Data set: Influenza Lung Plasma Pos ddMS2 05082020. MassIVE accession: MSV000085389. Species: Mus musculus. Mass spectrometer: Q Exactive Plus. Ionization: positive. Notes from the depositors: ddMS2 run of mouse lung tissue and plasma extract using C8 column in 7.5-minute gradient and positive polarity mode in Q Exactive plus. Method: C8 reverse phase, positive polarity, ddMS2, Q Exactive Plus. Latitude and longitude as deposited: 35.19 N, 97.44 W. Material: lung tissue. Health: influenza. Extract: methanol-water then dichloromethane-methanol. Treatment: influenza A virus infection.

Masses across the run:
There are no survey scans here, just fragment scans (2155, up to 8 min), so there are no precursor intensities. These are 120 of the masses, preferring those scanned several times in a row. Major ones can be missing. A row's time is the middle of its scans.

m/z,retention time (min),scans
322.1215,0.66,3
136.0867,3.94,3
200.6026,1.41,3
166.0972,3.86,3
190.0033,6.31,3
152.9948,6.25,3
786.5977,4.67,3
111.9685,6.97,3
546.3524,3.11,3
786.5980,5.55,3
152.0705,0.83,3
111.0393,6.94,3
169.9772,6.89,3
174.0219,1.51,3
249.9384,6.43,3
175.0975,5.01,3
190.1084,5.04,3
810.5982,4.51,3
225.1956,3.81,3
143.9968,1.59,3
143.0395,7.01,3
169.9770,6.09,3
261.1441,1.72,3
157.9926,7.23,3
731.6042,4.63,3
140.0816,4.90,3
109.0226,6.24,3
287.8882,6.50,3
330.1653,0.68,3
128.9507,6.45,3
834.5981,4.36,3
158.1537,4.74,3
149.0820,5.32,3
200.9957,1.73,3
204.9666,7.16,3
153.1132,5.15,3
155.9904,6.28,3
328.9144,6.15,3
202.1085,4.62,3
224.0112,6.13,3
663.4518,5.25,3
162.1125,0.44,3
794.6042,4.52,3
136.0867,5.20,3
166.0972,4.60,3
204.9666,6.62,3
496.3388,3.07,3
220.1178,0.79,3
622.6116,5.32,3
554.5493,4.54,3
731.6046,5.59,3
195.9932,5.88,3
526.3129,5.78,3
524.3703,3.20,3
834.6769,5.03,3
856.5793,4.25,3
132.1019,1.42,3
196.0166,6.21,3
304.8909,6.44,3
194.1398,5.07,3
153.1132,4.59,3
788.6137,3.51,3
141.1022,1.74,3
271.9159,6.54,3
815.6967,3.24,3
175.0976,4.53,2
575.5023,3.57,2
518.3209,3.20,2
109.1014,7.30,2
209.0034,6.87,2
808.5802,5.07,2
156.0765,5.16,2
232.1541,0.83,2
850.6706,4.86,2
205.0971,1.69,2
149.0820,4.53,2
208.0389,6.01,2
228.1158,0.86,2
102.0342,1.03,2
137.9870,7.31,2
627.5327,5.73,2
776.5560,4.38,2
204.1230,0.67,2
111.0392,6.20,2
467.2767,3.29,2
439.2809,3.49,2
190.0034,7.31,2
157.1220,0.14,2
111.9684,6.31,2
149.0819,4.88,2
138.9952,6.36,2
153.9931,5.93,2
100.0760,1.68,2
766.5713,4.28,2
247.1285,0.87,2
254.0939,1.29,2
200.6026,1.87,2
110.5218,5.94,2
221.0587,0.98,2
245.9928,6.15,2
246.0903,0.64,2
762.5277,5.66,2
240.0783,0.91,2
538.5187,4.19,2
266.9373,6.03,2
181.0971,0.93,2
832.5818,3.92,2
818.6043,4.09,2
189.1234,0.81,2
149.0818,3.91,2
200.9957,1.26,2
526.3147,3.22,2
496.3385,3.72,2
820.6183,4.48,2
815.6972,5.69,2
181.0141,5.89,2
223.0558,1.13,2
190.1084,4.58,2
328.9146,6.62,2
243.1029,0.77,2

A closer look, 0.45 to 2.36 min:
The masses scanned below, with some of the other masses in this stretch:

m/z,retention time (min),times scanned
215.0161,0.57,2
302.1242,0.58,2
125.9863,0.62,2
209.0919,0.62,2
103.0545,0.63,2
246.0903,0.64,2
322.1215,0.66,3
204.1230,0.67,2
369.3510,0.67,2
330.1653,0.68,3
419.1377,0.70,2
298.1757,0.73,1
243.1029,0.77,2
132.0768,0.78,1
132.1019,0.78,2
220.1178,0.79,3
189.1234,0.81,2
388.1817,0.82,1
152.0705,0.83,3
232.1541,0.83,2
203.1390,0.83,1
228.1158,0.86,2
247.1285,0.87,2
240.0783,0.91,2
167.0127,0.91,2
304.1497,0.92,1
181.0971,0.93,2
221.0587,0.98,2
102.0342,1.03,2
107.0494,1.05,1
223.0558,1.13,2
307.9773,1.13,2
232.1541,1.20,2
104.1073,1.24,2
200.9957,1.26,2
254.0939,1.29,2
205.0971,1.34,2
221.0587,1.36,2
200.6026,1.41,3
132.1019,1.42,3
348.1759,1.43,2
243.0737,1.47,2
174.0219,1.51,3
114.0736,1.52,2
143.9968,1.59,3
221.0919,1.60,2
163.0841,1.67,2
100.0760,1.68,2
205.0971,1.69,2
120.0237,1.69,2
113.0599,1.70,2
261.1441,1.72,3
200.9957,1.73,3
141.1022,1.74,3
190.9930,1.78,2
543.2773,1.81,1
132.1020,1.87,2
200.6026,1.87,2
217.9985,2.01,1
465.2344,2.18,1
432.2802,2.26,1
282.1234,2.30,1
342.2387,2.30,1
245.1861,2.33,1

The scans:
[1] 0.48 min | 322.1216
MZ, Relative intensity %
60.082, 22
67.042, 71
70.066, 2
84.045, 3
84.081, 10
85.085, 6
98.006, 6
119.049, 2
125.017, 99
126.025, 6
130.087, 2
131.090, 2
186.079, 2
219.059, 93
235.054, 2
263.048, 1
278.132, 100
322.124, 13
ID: Formula candidates: C15H20N3O3S+, score 0.77. The first would be C15H19N3O3S as [M+H]+. Under C15H20N3O3S+: peaks explained: 278.132 C14H20N3OS+, 219.059 C11H11N2OS+, 125.017 C5H5N2S+, 98.006 C4H4NS+, 84.081 C5H10N+, 60.082 C3H10N+.

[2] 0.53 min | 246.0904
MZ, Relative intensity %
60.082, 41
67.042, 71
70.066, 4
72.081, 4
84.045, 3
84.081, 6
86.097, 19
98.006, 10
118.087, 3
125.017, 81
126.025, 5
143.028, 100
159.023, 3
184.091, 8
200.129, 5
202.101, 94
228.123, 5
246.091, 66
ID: Likely formula C9H16N3O3S ([M]+, ion C9H16N3O3S+). Estimated probability 0.81. Class: Carboxylic acids and derivatives.
Annotated peaks: m/z 60.082 C3H10N+; m/z 72.081 C4H10N+; m/z 84.081 C5H10N+; m/z 86.097 C5H12N+; m/z 98.006 C4H4NS+; m/z 125.017 C5H5N2S+; m/z 143.028 C5H7N2OS+; m/z 184.091 C8H14N3S+ (CH2O3 lost); m/z 202.101 C8H16N3OS+ (CO2 lost); m/z 246.091 C9H16N3O3S+ (precursor)
Chance of each structure: C[N+](C)(C)C(C(=O)[O-])C(O)c1c[nH]c(=S)[nH]1 as [M+H]+ 0.27; C[N+](C)(C)C(Cc1cnc(SO)[nH]1)C(=O)O as [M]+ 0.21; none of these 0.52

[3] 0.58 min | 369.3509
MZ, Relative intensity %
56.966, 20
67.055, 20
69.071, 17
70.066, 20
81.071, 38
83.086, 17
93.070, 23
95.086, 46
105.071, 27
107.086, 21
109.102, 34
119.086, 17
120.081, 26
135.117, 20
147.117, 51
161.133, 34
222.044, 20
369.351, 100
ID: Low-mass fragments fit 161.133 C12H17+, 147.117 C11H15+, 135.117 C10H15+, 120.081 C8H10N+, 119.086 C9H11+, 109.102 C8H13+, 107.086 C8H11+, 105.071 C8H9+, 95.086 C7H11+, 93.070 C7H9+, 83.086 C6H11+, 81.071 C6H9+, 70.066 C4H8N+, 69.071 C5H9+, 67.055 C5H7+. Possible markers: 120.081 (phenylalanine immonium), 70.066 (proline immonium).

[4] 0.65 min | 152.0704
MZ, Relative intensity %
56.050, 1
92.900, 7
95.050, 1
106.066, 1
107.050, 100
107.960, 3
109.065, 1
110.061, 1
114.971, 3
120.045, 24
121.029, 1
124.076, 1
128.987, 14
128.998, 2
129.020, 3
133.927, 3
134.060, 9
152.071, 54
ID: Ion formula C8H10NO2+; adduct and structure open. Estimated probability 1.00.
Annotated peaks: m/z 107.050 C7H7O+ (CH3NO lost); m/z 120.045 C7H6NO+ (CH4O lost); m/z 134.060 C8H8NO+ (H2O lost); m/z 152.071 C8H10NO2+ (precursor)

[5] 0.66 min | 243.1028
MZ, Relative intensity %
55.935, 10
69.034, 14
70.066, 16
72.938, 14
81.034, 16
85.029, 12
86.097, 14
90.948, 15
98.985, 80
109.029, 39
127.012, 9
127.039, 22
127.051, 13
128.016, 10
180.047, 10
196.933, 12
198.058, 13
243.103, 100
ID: Low-mass fragments fit 109.029 C6H5O2+, 86.097 C5H12N+, 85.029 C4H5O2+, 81.034 C5H5O+, 70.066 C4H8N+, 69.034 C4H5O+. Possible markers: 86.097 (leucine or isoleucine immonium), 70.066 (proline immonium).

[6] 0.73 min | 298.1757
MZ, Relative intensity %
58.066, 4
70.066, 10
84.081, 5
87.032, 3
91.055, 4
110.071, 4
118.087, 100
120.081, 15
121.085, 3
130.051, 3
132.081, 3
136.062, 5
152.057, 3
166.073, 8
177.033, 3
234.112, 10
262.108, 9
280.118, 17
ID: Formula candidates: C14H24N3O4+, score 0.17. Low-mass fragments fit 120.081 C8H10N+, 118.087 C5H12NO2+, 70.066 C4H8N+. Possible markers: 120.081 (phenylalanine immonium).

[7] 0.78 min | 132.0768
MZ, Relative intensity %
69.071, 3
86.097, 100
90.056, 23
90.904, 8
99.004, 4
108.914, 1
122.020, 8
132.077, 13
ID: Ion formula C4H10N3O2+; adduct and structure open. Much of the strong signal is not assigned to this ion.

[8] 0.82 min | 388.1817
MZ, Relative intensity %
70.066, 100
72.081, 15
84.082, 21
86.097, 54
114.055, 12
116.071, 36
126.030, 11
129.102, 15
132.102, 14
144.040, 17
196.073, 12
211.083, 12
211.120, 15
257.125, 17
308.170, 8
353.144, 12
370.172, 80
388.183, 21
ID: Low-mass fragments fit 116.071 C5H10NO2+, 114.055 C5H8NO2+, 86.097 C5H12N+, 84.082 C5H10N+, 72.081 C4H10N+, 70.066 C4H8N+. Possible markers: 84.082 (lysine or pipecolate immonium), 70.066 (proline immonium).

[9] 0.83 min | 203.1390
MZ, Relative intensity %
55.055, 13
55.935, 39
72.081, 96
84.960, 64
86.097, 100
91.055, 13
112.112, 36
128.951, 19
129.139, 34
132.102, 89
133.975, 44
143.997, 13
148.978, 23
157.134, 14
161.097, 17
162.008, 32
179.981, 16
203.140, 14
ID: Likely formula C9H18N2O3 ([M+H]+, ion C9H19N2O3+). Estimated probability 0.90. Class: Carboxylic acids and derivatives.
Annotated peaks: m/z 55.055 C4H7+; m/z 72.081 C4H10N+; m/z 86.097 C5H12N+; m/z 91.055 C7H7+; m/z 112.112 C7H14N+ (C2H5NO3 lost); m/z 129.139 C7H17N2+ (C2H2O3 lost); m/z 132.102 C6H14NO2+ (C3H5NO lost); m/z 157.134 C8H17N2O+ (CH2O2 lost); m/z 203.140 C9H19N2O3+ (precursor)
Chance of each structure for C9H18N2O3 [M+H]+: Ala-Leu, CC(C)CC(NC(=O)C(C)N)C(=O)O 0.23; Ala-Ile, CCC(C)C(NC(=O)C(C)N)C(=O)O 0.13; Leu-ala, CC(C)CC(N)C(=O)NC(C)C(=O)O 0.04; H-Beta-Ala-Leu-OH, CC(C)CC(NC(=O)CCN)C(=O)O 0.03; none of these 0.57

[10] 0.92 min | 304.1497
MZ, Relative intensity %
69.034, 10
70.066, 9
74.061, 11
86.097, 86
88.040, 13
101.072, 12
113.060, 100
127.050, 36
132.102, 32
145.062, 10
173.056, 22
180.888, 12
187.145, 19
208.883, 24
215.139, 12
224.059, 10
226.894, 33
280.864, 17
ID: Best ion formula, uncertain: C12H22N3O6+. Estimated probability 0.68.
Annotated peaks: m/z 69.034 C4H5O+; m/z 70.066 C4H8N+; m/z 74.061 C3H8NO+; m/z 86.097 C5H12N+; m/z 88.040 C3H6NO2+; m/z 101.072 C4H9N2O+; m/z 113.060 C6H9O2+; m/z 127.050 C5H7N2O2+; m/z 132.102 C6H14NO2+; m/z 145.062 C5H9N2O3+; m/z 173.056 C6H9N2O4+; m/z 187.145 C9H19N2O2+; m/z 215.139 C10H19N2O3+ (C2H3NO3 lost)
Chance of each structure for C12H21N3O6 [M+H]+: Asp-Gly-Leu, CC(C)CC(NC(=O)CNC(=O)C(N)CC(=O)O)C(=O)O 0.11; Gly-Asp-Leu, CC(C)CC(NC(=O)C(CC(=O)O)NC(=O)CN)C(=O)O 0.07; Gly-Asp-Ile, CCC(C)C(NC(=O)C(CC(=O)O)NC(=O)CN)C(=O)O 0.06; none of these 0.76

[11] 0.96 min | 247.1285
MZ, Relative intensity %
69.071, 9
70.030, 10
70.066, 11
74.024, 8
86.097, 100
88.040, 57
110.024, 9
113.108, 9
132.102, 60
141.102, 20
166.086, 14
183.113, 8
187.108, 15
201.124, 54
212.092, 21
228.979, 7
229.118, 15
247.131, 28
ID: Likely formula C10H18N2O5 ([M+H]+, ion C10H19N2O5+). Estimated probability 0.98. Class: Carboxylic acids and derivatives.
Annotated peaks: m/z 69.071 C5H9+; m/z 70.030 C3H4NO+; m/z 70.066 C4H8N+; m/z 74.024 C2H4NO2+; m/z 86.097 C5H12N+; m/z 88.040 C3H6NO2+; m/z 110.024 C5H4NO2+; m/z 113.108 C6H13N2+; m/z 132.102 C6H14NO2+; m/z 141.102 C7H13N2O+; m/z 166.086 C9H12NO2+; m/z 183.113 C9H15N2O2+ (CH2O2 + H2O lost); m/z 187.108 C8H15N2O3+ (C2H4O2 lost); m/z 201.124 C9H17N2O3+ (CH2O2 lost); m/z 212.092 C10H14NO4+ (H2O + NH3 lost); m/z 229.118 C10H17N2O4+ (H2O lost); m/z 247.131 C10H19N2O5+ (precursor)
Chance of each structure for C10H18N2O5 [M+H]+: Asp-Ile, CCC(C)C(NC(=O)C(N)CC(=O)O)C(=O)O 0.24; aspartylleucine, CC(C)CC(NC(=O)C(N)CC(=O)O)C(=O)O 0.12; none of these 0.64

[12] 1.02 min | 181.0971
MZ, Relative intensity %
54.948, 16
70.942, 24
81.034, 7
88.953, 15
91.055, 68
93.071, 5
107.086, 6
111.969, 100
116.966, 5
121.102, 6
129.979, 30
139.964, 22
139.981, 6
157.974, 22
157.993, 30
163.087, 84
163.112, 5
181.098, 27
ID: Best ion formula, uncertain: C9H13N2O2+. This spectrum alone may not be enough to confirm it. Much of the strong signal is not assigned to this ion.

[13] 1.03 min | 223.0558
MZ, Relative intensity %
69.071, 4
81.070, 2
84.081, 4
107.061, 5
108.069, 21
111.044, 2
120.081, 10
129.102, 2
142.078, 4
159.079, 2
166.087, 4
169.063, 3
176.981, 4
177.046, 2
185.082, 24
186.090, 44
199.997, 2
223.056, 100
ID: Low-mass fragments fit 111.044 C6H7O2+, 69.071 C5H9+.

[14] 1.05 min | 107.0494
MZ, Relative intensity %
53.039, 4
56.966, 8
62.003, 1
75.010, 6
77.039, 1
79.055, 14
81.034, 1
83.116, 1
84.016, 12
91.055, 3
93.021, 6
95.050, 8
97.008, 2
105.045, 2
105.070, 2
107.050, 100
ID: Ion formula C7H7O+; adduct and structure open.

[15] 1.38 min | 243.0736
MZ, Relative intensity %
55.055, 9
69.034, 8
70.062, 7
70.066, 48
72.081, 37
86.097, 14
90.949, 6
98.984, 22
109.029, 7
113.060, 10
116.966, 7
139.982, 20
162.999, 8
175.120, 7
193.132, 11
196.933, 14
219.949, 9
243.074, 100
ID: Best ion formula, uncertain: C11H12N2NaO3+. Another ion of the same compound would help confirm this.

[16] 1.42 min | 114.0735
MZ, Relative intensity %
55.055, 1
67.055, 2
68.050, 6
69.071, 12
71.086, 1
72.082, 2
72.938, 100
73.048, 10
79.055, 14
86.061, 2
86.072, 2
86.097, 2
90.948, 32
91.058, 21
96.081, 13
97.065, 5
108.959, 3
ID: Not annotated.

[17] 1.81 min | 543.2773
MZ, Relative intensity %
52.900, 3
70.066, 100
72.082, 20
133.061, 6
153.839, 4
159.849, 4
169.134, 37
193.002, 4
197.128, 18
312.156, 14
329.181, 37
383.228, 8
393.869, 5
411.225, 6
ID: Likely formula C23H38N6O9 ([M+H]+, ion C23H39N6O9+). Estimated probability 0.99. Class: Polypeptides.
Annotated peaks: m/z 70.066 C4H8N+; m/z 72.082 C4H10N+; m/z 133.061 C4H9N2O3+; m/z 169.134 C9H17N2O+; m/z 197.128 C8H15N5O+•; m/z 312.156 C14H22N3O5+; m/z 411.225 C19H31N4O6+
Chance of each structure for C23H38N6O9 [M+H]+: CC(C)C(N)C(=O)NC(CC(=O)O)C(=O)N1CCCC1C(=O)NC(C(=O)NC(CC(N)=O)C(=O)O)C(C)C (in silico) 0.20; none of these 0.80

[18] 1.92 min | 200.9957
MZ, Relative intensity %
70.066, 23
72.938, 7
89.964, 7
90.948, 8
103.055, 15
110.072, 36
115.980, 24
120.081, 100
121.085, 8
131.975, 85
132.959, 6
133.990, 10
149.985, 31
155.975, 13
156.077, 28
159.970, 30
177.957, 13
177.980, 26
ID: Reads as inorganic or metal-containing ion. Estimated probability 0.80.

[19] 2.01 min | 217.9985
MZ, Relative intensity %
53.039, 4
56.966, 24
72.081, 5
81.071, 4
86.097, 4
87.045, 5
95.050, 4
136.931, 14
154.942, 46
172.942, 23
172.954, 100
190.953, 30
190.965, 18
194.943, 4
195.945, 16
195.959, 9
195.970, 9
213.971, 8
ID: Reads as inorganic or metal-containing ion. Estimated probability 0.80.

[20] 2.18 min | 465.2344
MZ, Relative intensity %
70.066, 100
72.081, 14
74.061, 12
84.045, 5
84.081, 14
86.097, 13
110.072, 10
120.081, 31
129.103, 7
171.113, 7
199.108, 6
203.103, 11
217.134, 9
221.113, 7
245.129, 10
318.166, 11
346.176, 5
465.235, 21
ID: Likely formula C22H32N4O7 ([M+H]+, ion C22H33N4O7+). Estimated probability 0.99. Class: Polypeptides.
Annotated peaks: m/z 70.066 C4H8N+; m/z 72.081 C4H10N+; m/z 74.061 C3H8NO+; m/z 84.045 C4H6NO+; m/z 84.081 C5H10N+; m/z 86.097 C5H12N+; m/z 110.072 C5H8N3+; m/z 120.081 C8H10N+; m/z 129.103 C6H13N2O+; m/z 171.113 C8H15N2O2+; m/z 199.108 C9H15N2O3+; m/z 203.103 C8H15N2O4+; m/z 217.134 C13H17N2O+; m/z 221.113 C8H17N2O5+; m/z 245.129 C14H17N2O2+; m/z 318.166 C13H24N3O6+; m/z 346.176 C18H24N3O4+; m/z 465.235 C22H33N4O7+ (precursor)
Chance of each structure for C22H32N4O7 [M+H]+: CC(O)C(NC(=O)C(NC(=O)C1CCCN1C(=O)C(N)Cc1ccccc1)C(C)O)C(=O)O (in silico) 0.20; none of these 0.80

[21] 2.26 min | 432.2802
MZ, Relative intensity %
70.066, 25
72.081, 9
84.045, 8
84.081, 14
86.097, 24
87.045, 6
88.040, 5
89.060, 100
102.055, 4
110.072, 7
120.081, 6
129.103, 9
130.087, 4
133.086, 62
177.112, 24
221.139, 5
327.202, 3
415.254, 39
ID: Ion formula C18H42NO10+; adduct and structure open. Estimated probability 1.00.
Annotated peaks: m/z 87.045 C4H7O2+; m/z 89.060 C4H9O2+; m/z 133.086 C6H13O3+; m/z 177.112 C8H17O4+; m/z 221.139 C10H21O5+; m/z 415.254 C18H39O10+ (NH3 lost)

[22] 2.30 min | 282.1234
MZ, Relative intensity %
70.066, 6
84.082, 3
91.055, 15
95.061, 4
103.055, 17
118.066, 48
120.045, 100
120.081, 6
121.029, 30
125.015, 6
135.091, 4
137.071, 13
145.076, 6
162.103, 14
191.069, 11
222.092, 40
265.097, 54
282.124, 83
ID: Best ion formula, uncertain: C16H16N3O2+. Estimated probability 0.59.
Annotated peaks: m/z 70.066 C4H8N+; m/z 91.055 C7H7+; m/z 95.061 C5H7N2+; m/z 103.055 C8H7+; m/z 118.066 C8H8N+; m/z 120.045 C7H6NO+; m/z 120.081 C8H10N+; m/z 121.029 C7H5O2+; m/z 135.091 C8H11N2+; m/z 137.071 C7H9N2O+; m/z 145.076 C9H9N2+; m/z 162.103 C9H12N3+; m/z 191.069 C9H9N3O2+•; m/z 222.092 C15H12NO+ (CH4N2O lost); m/z 265.097 C16H13N2O2+ (NH3 lost); m/z 282.124 C16H16N3O2+ (precursor)

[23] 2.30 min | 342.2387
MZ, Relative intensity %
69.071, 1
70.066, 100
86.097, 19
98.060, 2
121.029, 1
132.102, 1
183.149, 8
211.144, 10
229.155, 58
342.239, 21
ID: Neutral formula C17H31N3O4 ([M+H]+); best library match diprotin A, SMILES C(N)(C(=O)N1CCCC1C(=O)NC(C(=O)O)C(C)CC)C(C)CC. Isomers are not excluded.
Annotated peaks: m/z 69.071 C5H9+; m/z 70.066 C4H8N+; m/z 86.097 C5H12N+; m/z 98.060 C5H8NO+; m/z 132.102 C6H14NO2+; m/z 183.149 C10H19N2O+; m/z 211.144 C11H19N2O2+; m/z 229.155 C11H21N2O3+; m/z 342.239 C17H32N3O4+ (precursor)

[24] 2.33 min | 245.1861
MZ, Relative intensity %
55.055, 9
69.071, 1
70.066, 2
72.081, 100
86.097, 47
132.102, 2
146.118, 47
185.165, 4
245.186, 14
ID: Likely formula C12H24N2O3 ([M+H]+, ion C12H25N2O3+). Estimated probability 1.00.
Annotated peaks: m/z 55.055 C4H7+; m/z 72.081 C4H10N+; m/z 86.097 C5H12N+; m/z 146.118 C7H16NO2+ (C5H9NO lost); m/z 245.186 C12H25N2O3+ (precursor)

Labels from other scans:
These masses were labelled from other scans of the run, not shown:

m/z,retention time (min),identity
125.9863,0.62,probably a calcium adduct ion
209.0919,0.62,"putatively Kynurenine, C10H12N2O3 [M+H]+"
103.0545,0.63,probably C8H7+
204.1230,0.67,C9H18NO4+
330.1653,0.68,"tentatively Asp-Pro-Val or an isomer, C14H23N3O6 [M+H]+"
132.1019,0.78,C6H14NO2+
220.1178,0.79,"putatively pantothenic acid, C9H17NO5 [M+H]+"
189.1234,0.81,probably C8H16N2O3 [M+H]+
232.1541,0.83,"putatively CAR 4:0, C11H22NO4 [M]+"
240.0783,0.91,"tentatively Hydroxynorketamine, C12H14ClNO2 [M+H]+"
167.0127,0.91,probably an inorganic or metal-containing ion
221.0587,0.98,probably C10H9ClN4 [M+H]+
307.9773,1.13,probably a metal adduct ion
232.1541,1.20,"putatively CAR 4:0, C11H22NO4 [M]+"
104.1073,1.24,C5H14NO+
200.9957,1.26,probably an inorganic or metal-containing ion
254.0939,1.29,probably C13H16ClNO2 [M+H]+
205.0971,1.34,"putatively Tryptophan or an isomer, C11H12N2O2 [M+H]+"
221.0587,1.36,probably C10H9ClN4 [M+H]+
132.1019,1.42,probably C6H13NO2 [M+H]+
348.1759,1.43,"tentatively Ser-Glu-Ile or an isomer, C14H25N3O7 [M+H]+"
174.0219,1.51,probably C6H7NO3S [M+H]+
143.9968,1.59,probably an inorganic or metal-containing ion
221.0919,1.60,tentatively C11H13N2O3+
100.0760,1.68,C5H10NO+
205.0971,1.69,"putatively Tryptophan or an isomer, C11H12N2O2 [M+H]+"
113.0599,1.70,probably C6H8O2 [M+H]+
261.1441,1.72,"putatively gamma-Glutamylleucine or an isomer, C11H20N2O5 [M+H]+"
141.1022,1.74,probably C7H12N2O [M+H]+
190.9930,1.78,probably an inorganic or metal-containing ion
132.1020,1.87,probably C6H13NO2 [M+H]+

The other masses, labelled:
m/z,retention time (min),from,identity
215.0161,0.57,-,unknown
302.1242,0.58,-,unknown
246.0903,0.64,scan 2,probably C9H16N3O3S [M]+
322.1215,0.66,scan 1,unknown
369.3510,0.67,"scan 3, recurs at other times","unknown (perhaps background, or a peak's tail)"
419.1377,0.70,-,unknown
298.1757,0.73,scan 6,unknown
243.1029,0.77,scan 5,unknown
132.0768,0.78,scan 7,probably C4H10N3O2+ (the spectrum may be mixed)
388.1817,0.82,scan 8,unknown
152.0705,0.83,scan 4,C8H10NO2+
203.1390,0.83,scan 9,probably C9H18N2O3 [M+H]+
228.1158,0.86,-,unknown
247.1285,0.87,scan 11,probably C10H18N2O5 [M+H]+
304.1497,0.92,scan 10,tentatively C12H22N3O6+
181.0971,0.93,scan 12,tentatively C9H13N2O2+ (the spectrum may be mixed)
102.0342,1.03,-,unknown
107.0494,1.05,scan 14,probably C7H7O+
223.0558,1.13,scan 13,unknown
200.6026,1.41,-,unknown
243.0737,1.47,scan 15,tentatively C11H12N2NaO3+
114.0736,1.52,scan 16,unknown
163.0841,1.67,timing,probably [M+Na]+ of the molecule that gives 141.1022 (C7H12N2O)
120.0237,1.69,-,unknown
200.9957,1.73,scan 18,probably an inorganic or metal-containing ion
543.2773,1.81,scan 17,probably C23H38N6O9 [M+H]+
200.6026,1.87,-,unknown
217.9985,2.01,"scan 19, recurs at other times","probably an inorganic or metal-containing ion (perhaps background, or a peak's tail)"
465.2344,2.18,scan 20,probably C22H32N4O7 [M+H]+
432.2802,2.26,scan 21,C18H42NO10+
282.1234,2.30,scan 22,tentatively C16H16N3O2+
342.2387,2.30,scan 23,"putatively diprotin A or an isomer, C17H31N3O4 [M+H]+"
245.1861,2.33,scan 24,probably C12H24N2O3 [M+H]+

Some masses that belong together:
- At 1.74 min, 2 masses probably come from one molecule, C7H12N2O: 141.1022 [M+H]+ and 163.0841 [M+Na]+.